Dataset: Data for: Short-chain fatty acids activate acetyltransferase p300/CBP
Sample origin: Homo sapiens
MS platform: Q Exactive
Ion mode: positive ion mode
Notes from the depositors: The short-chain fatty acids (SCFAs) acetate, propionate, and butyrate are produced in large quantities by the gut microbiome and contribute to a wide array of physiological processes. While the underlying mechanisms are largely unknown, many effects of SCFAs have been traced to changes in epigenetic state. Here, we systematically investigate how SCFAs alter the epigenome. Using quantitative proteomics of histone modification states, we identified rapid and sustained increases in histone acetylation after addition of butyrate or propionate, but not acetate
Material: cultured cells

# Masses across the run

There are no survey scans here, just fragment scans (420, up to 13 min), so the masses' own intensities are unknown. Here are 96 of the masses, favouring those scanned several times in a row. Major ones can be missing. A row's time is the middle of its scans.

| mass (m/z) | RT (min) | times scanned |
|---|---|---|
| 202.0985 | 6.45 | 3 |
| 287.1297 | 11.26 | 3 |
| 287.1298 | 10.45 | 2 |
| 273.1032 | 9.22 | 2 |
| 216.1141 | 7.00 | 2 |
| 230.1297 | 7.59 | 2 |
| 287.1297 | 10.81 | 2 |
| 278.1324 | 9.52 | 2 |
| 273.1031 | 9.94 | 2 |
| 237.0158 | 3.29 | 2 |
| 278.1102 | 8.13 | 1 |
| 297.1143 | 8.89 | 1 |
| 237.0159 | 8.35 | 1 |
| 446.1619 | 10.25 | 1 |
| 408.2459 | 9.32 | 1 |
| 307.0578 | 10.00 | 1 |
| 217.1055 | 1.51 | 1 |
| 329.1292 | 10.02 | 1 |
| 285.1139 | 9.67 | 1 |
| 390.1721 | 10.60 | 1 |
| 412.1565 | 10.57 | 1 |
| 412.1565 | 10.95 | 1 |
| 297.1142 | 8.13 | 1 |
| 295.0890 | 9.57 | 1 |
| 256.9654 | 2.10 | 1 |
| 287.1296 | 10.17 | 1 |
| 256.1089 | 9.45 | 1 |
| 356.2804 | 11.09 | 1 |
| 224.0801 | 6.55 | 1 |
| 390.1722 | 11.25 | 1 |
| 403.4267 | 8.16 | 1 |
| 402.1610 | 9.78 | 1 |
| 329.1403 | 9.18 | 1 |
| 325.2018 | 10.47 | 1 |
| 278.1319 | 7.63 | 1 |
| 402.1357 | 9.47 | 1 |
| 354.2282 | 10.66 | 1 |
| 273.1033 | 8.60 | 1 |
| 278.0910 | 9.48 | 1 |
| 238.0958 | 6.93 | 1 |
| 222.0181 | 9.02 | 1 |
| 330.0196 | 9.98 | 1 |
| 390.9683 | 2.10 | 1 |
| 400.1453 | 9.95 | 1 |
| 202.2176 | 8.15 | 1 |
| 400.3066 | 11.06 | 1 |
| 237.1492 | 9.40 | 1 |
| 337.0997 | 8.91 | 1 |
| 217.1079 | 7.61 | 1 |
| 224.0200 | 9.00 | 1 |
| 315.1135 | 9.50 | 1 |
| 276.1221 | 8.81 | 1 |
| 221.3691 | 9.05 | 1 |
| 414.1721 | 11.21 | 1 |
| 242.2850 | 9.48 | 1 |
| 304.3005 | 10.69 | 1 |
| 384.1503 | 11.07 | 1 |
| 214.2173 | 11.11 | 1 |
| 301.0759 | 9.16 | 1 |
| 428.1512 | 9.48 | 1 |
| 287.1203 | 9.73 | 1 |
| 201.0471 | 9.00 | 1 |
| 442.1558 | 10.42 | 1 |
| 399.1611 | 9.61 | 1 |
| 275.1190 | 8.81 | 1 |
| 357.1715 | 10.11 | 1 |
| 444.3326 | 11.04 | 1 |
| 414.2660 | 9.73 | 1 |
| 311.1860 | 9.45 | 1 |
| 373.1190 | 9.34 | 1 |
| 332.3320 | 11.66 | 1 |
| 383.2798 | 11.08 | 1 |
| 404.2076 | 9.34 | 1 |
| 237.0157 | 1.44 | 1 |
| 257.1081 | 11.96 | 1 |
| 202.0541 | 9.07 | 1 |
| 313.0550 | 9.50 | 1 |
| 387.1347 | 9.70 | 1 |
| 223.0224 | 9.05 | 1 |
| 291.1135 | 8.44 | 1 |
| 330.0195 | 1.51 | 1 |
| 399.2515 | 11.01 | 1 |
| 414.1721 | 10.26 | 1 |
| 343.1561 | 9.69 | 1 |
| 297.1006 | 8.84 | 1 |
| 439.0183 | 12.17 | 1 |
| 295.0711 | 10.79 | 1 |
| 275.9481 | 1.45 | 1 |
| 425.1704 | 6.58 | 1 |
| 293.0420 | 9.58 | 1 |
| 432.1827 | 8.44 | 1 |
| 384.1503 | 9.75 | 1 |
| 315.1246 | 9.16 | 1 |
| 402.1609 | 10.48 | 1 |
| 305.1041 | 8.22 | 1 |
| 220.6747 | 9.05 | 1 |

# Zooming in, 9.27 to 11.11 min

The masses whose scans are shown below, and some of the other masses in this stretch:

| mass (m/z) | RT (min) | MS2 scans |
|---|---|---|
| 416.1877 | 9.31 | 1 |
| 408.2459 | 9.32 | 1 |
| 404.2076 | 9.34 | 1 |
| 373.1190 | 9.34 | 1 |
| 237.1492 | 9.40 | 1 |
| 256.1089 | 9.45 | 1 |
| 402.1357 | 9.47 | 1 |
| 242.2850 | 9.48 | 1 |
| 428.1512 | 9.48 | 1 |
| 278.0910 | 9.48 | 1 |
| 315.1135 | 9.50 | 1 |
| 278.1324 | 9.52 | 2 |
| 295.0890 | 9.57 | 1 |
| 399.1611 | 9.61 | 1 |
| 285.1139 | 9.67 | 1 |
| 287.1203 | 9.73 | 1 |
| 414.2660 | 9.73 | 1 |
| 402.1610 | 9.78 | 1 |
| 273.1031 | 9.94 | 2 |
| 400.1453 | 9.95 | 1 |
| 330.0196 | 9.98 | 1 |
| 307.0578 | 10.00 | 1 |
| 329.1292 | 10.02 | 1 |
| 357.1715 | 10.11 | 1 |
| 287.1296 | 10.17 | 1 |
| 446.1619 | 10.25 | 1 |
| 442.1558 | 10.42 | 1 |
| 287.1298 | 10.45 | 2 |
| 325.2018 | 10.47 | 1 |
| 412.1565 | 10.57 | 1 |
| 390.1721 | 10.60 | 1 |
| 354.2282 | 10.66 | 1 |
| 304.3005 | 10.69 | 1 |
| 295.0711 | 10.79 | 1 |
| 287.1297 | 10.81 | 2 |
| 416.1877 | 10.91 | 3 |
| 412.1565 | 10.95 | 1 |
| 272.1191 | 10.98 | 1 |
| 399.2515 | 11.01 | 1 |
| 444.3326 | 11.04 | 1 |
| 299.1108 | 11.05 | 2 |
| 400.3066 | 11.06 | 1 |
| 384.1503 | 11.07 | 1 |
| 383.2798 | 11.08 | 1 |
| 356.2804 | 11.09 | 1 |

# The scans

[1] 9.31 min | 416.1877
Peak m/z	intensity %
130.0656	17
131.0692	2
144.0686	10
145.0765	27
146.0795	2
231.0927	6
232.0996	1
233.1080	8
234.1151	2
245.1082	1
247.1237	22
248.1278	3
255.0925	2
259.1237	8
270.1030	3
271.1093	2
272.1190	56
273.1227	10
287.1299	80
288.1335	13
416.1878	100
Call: Small ions: 145.0765 C9H9N2+, 130.0656 C9H8N+. Often a marker: 130.0656 (indole methylene); isomers are possible.

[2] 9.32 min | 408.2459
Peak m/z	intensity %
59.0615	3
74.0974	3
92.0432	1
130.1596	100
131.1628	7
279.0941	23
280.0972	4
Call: Small ions: 130.1596 C8H20N+. Ranked ion formulas (unconfirmed): C25H31FN3O+, score 0.31.

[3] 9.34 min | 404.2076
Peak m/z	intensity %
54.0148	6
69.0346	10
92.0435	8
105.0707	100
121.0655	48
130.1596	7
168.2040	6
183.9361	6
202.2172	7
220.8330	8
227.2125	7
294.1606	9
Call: Likely formula C22H26O6 ([M+NH4]+, ion C22H30NO6+).
Fragment ions:
69.0346 C4H5O+
105.0707 C8H9+
121.0655 C8H9O+
Ranked candidates for C22H26O6 [M+NH4]+:
Cc1ccc(C2OC3COC(c4ccc(C)cc4)OC3C(C(O)CO)O2)cc1, p=0.47
Cc1ccc(C2OCC(C(O)C(O)C3COC(c4ccc(C)cc4)O3)O2)cc1, p=0.09
Cc1ccccc1C1OC2COC(c3ccccc3C)OC2C(C(O)CO)O1, p=0.04
Cc1ccc(C2OCC(C3OC(c4ccc(C)cc4)OC3C(O)CO)O2)cc1, p=0.03
none of these, p=0.37

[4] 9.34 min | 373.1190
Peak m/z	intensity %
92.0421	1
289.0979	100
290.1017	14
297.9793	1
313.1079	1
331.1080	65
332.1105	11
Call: Neutral losses: C2H2O to 331.1080. Ranked ion formulas (unconfirmed): C14H21N4O6S+, score 0.17.

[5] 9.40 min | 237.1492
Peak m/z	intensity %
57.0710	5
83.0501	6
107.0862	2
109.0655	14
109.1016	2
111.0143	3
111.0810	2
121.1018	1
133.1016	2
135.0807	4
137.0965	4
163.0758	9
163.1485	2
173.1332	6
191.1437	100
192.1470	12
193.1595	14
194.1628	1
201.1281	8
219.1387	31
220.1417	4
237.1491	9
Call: Likely formula C14H20O3 ([M+H]+, ion C14H21O3+).
Fragment ions:
57.0710 C4H9+ loss of C10H12O3
83.0501 C5H7O+ loss of C9H14O2
109.0655 C7H9O+ loss of C7H12O2
163.0758 C10H11O2+ loss of C4H10O
173.1332 C13H17+ loss of CH2O2 + H2O
191.1437 C13H19O+ loss of CH2O2
193.1595 C13H21O+ loss of CO2
201.1281 C14H17O+ loss of 2 H2O
219.1387 C14H19O2+ loss of H2O
237.1491 C14H21O3+ precursor

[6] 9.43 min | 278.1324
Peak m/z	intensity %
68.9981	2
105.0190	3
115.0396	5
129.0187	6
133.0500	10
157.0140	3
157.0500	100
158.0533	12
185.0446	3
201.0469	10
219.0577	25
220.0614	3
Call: Likely Triethyl citrate, CCOC(=O)CC(O)(CC(=O)OCC)C(=O)OCC (C12H20O7, [M+H]+). The selected precursor is its M+1 isotope peak.

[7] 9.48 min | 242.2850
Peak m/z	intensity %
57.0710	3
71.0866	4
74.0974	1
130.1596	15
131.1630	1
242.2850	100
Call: Ion formula C16H36N+; adduct and structure open. Class: Organonitrogen compounds.
Fragment ions:
57.0710 C4H9+ loss of C12H27N
71.0866 C5H11+ loss of C11H25N
74.0974 C4H12N+ loss of C12H24
130.1596 C8H20N+ loss of C8H16
242.2850 C16H36N+ precursor

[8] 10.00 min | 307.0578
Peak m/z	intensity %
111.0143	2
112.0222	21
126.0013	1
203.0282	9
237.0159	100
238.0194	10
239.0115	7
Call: Ion C14H15N2O2S2+; neutral C14H14N2O2S2, RDBE 9; structure open.
Fragment ions:
112.0222 C5H6NS+ loss of C9H9NO2S
203.0282 C10H7N2OS+ loss of C4H8OS
237.0159 C10H9N2OS2+ loss of C4H6O

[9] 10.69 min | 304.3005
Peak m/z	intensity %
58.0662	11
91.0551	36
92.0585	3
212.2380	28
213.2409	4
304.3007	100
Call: Benzododecinium, CCCCCCCCCCCC[N+](C)(C)Cc1ccccc1 or a close isomer (C21H38N, [M]+).
Fragment ions:
58.0662 C3H8N+
91.0551 C7H7+
212.2380 C14H30N+ loss of C7H8
304.3007 C21H38N+ precursor

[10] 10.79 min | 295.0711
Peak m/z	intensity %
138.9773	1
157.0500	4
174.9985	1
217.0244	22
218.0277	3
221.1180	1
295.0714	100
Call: Likely Triphenylphosphine sulfide, S=P(c1ccccc1)(c1ccccc1)c1ccccc1 (C18H15PS, [M+H]+).
Fragment ions:
138.9773 C6H4PS+ loss of C12H12
217.0244 C12H10PS+ (piece *P(=S)(c1ccccc1)c1ccccc1)
295.0714 C18H16PS+ precursor
Ranked candidates for C18H15PS [M+H]+:
Triphenylphosphine sulfide, S=P(c1ccccc1)(c1ccccc1)c1ccccc1, p=0.83
2-diphenylphosphanylbenzenethiol, Sc1ccccc1P(c1ccccc1)c1ccccc1, p=0.04
none of these, p=0.13

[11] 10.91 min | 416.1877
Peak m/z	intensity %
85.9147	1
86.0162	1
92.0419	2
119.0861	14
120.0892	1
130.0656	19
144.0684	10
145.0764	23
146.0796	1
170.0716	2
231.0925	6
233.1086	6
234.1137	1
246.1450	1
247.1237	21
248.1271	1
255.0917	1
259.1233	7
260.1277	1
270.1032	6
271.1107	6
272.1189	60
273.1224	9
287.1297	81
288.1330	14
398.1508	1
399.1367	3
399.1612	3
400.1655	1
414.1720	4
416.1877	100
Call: Small ions: 145.0764 C9H9N2+, 130.0656 C9H8N+, 119.0861 C9H11+. Often a marker: 130.0656 (indole methylene); isomers are possible. Ranked ion formulas (unconfirmed): C27H22N5+, score 0.12.

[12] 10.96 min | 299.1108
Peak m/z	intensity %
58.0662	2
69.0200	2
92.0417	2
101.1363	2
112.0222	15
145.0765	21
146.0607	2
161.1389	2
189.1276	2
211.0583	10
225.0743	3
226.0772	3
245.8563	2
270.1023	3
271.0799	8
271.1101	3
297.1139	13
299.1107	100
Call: Ion formula probably C12H20NaO7+.

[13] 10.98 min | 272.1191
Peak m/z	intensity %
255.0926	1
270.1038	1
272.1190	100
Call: Likely formula C18H13N3 ([M+H]+, ion C18H14N3+).

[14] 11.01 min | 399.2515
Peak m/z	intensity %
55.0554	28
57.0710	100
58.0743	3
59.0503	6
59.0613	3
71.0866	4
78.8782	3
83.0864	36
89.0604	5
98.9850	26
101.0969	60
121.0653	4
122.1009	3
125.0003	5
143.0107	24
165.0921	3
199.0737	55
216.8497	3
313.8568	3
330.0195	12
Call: C18H39O7P, seen as [M+H]+. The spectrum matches Tri(butoxyethyl)phosphate, CCCCOCCOP(=O)(OCCOCCCC)OCCOCCCC (MSI level 2). No standard was run, so an isomer is possible.
Fragment ions:
55.0554 C4H7+
57.0710 C4H9+ (piece *CCCC)
59.0503 C3H7O+
83.0864 C6H11+
89.0604 C4H9O2+
98.9850 H4O4P+
101.0969 C6H13O+ (piece *CCOCCCC)
125.0003 C2H6O4P+
143.0107 C2H8O5P+
199.0737 C6H16O5P+

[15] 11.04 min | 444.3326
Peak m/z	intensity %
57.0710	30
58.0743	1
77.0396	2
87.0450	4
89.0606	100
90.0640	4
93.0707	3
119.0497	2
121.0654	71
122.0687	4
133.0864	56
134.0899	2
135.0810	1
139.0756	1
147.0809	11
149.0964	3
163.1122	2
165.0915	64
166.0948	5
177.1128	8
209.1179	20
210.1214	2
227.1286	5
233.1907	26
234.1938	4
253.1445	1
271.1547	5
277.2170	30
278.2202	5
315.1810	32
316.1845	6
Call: Likely CC(C)(C)CC(C)(C)c1ccc(OCCOCCOCCOCCOCCO)cc1 (C24H42O6, [M+NH4]+).
Fragment ions:
57.0710 C4H9+ (piece *C(C)(C)C)
87.0450 C4H7O2+
121.0654 C8H9O+
147.0809 C10H11O+
165.0915 C10H13O2+
209.1179 C12H17O3+
227.1286 C12H19O4+
233.1907 C16H25O+ (piece *CCOc1ccc(C(C)(C)CC(C)(C)C)cc1)
271.1547 C14H23O5+ loss of C10H23NO
315.1810 C16H27O6+ (piece *c1ccc(OCCOCCOCCOCCOCCO)cc1)
Ranked candidates for C24H42O6 [M+NH4]+:
CC(C)(C)CC(C)(C)c1ccc(OCCOCCOCCOCCOCCO)cc1, p=0.76
none of these, p=0.24

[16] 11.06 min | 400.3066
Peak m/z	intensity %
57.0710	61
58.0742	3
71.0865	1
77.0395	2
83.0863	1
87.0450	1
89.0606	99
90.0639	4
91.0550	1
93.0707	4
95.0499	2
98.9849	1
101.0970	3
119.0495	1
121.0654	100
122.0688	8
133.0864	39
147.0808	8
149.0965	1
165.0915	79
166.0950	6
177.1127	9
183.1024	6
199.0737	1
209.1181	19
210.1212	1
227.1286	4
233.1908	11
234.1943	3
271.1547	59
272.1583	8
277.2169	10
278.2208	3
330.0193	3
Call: Likely Triton X-45(n=4), CC(C)(C)CC(C)(C)c1ccc(OCCOCCOCCOCCO)cc1 (C22H38O5, [M+NH4]+). Class: Benzene and substituted derivatives.
Fragment ions:
57.0710 C4H9+ (piece *C(C)(C)C)
121.0654 C8H9O+
147.0808 C10H11O+
165.0915 C10H13O2+
183.1024 C10H15O3+
209.1181 C12H17O3+
227.1286 C12H19O4+ loss of C10H23NO
271.1547 C14H23O5+ (piece *c1ccc(OCCOCCOCCOCCO)cc1)
Ranked candidates for C22H38O5 [M+NH4]+:
Triton X-45(n=4), CC(C)(C)CC(C)(C)c1ccc(OCCOCCOCCOCCO)cc1, p=0.79
none of these, p=0.21

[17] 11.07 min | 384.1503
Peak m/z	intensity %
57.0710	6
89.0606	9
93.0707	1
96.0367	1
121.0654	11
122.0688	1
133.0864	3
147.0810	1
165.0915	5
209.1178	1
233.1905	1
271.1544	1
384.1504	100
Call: Small ions: 133.0864 C6H13O3+, 121.0654 C8H9O+, 93.0707 C7H9+. Often a marker: 133.0864 (polyethylene glycol unit); isomers are possible.

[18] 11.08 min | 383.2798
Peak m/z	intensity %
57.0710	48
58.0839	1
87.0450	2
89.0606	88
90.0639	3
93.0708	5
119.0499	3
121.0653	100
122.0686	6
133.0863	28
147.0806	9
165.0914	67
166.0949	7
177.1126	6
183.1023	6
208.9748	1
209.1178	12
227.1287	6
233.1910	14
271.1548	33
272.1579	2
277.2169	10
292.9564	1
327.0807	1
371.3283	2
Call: Appears at about the same time as scan 16, and the two masses fit one molecule, C22H38O5, as [M+NH4]+ there and [M+H]+ here. Likely Triton X-45(n=4), CC(C)(C)CC(C)(C)c1ccc(OCCOCCOCCOCCO)cc1 (C22H38O5, [M+H]+).
Fragment ions:
57.0710 C4H9+ (piece *C(C)(C)C)
93.0708 C7H9+
121.0653 C8H9O+
147.0806 C10H11O+
165.0914 C10H13O2+
183.1023 C10H15O3+
209.1178 C12H17O3+ loss of C10H22O2
227.1287 C12H19O4+ loss of C10H20O
233.1910 C16H25O+ (piece *CCOc1ccc(C(C)(C)CC(C)(C)C)cc1)
271.1548 C14H23O5+ (piece *c1ccc(OCCOCCOCCOCCO)cc1)
277.2169 C18H29O2+ (piece *CCOCCOc1ccc(C(C)(C)CC(C)(C)C)cc1)
Ranked candidates for C22H38O5 [M+H]+:
Triton X-45(n=4), CC(C)(C)CC(C)(C)c1ccc(OCCOCCOCCOCCO)cc1, p=0.77
none of these, p=0.23

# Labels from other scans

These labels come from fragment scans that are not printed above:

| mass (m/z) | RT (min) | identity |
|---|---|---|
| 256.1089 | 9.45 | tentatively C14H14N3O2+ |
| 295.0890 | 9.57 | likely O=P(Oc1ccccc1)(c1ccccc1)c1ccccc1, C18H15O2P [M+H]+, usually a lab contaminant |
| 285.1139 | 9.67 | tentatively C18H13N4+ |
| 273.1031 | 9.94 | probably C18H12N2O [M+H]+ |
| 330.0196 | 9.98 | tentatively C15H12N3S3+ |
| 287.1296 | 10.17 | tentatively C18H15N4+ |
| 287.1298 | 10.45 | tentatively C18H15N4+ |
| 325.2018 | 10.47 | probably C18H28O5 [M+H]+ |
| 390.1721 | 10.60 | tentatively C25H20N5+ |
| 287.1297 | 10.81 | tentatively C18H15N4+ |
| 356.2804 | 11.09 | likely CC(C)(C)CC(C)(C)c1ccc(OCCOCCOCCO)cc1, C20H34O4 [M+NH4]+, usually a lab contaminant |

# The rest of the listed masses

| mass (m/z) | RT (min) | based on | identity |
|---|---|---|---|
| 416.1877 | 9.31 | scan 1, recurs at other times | not assigned (perhaps background, or a peak's tail) |
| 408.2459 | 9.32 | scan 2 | not assigned |
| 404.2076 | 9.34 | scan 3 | probably C22H26O6 [M+NH4]+ |
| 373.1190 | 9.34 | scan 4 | not assigned |
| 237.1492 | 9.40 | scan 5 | probably C14H20O3 [M+H]+ |
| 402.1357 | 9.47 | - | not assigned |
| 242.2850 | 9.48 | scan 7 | C16H36N+ |
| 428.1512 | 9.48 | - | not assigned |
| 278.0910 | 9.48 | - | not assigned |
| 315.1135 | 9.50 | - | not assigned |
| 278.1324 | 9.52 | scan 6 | perhaps an isotope peak of C12H21O7+ |
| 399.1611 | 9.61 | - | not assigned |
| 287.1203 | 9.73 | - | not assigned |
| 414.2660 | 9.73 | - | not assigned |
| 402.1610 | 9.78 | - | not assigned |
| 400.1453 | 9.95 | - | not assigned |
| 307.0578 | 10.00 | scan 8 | C14H15N2O2S2+ |
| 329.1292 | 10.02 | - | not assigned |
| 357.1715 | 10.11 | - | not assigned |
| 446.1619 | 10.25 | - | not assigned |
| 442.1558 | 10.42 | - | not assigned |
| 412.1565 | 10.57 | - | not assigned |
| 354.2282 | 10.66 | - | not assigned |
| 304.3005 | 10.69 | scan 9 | Benzododecinium or an isomer, C21H38N [M]+, usually a lab contaminant |
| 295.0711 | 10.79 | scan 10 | likely Triphenylphosphine sulfide, C18H15PS [M+H]+, usually a lab contaminant |
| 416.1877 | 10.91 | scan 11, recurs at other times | not assigned (perhaps background, or a peak's tail) |
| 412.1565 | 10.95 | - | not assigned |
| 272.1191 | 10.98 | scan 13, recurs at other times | probably C18H13N3 [M+H]+ (perhaps background, or a peak's tail) |
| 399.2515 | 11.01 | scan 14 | putatively Tri(butoxyethyl)phosphate, C18H39O7P [M+H]+, usually a lab contaminant |
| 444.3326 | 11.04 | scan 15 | likely CC(C)(C)CC(C)(C)c1ccc(OCCOCCOCCOCCOCCO)cc1, C24H42O6 [M+NH4]+, usually a lab contaminant |
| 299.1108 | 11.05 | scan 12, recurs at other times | tentatively C12H20NaO7+ (perhaps background, or a peak's tail) |
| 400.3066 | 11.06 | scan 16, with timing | probably [M+NH4]+ of the molecule that gives 383.2798 (likely Triton X-45(n=4)), usually a lab contaminant |
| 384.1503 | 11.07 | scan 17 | not assigned |
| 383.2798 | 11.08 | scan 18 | likely Triton X-45(n=4), C22H38O5 [M+H]+, usually a lab contaminant |

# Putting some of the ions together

- At 11.08 min, 2 masses probably come from one molecule, likely Triton X-45(n=4) (C22H38O5), usually a lab contaminant: 383.2798 [M+H]+ and 400.3066 [M+NH4]+.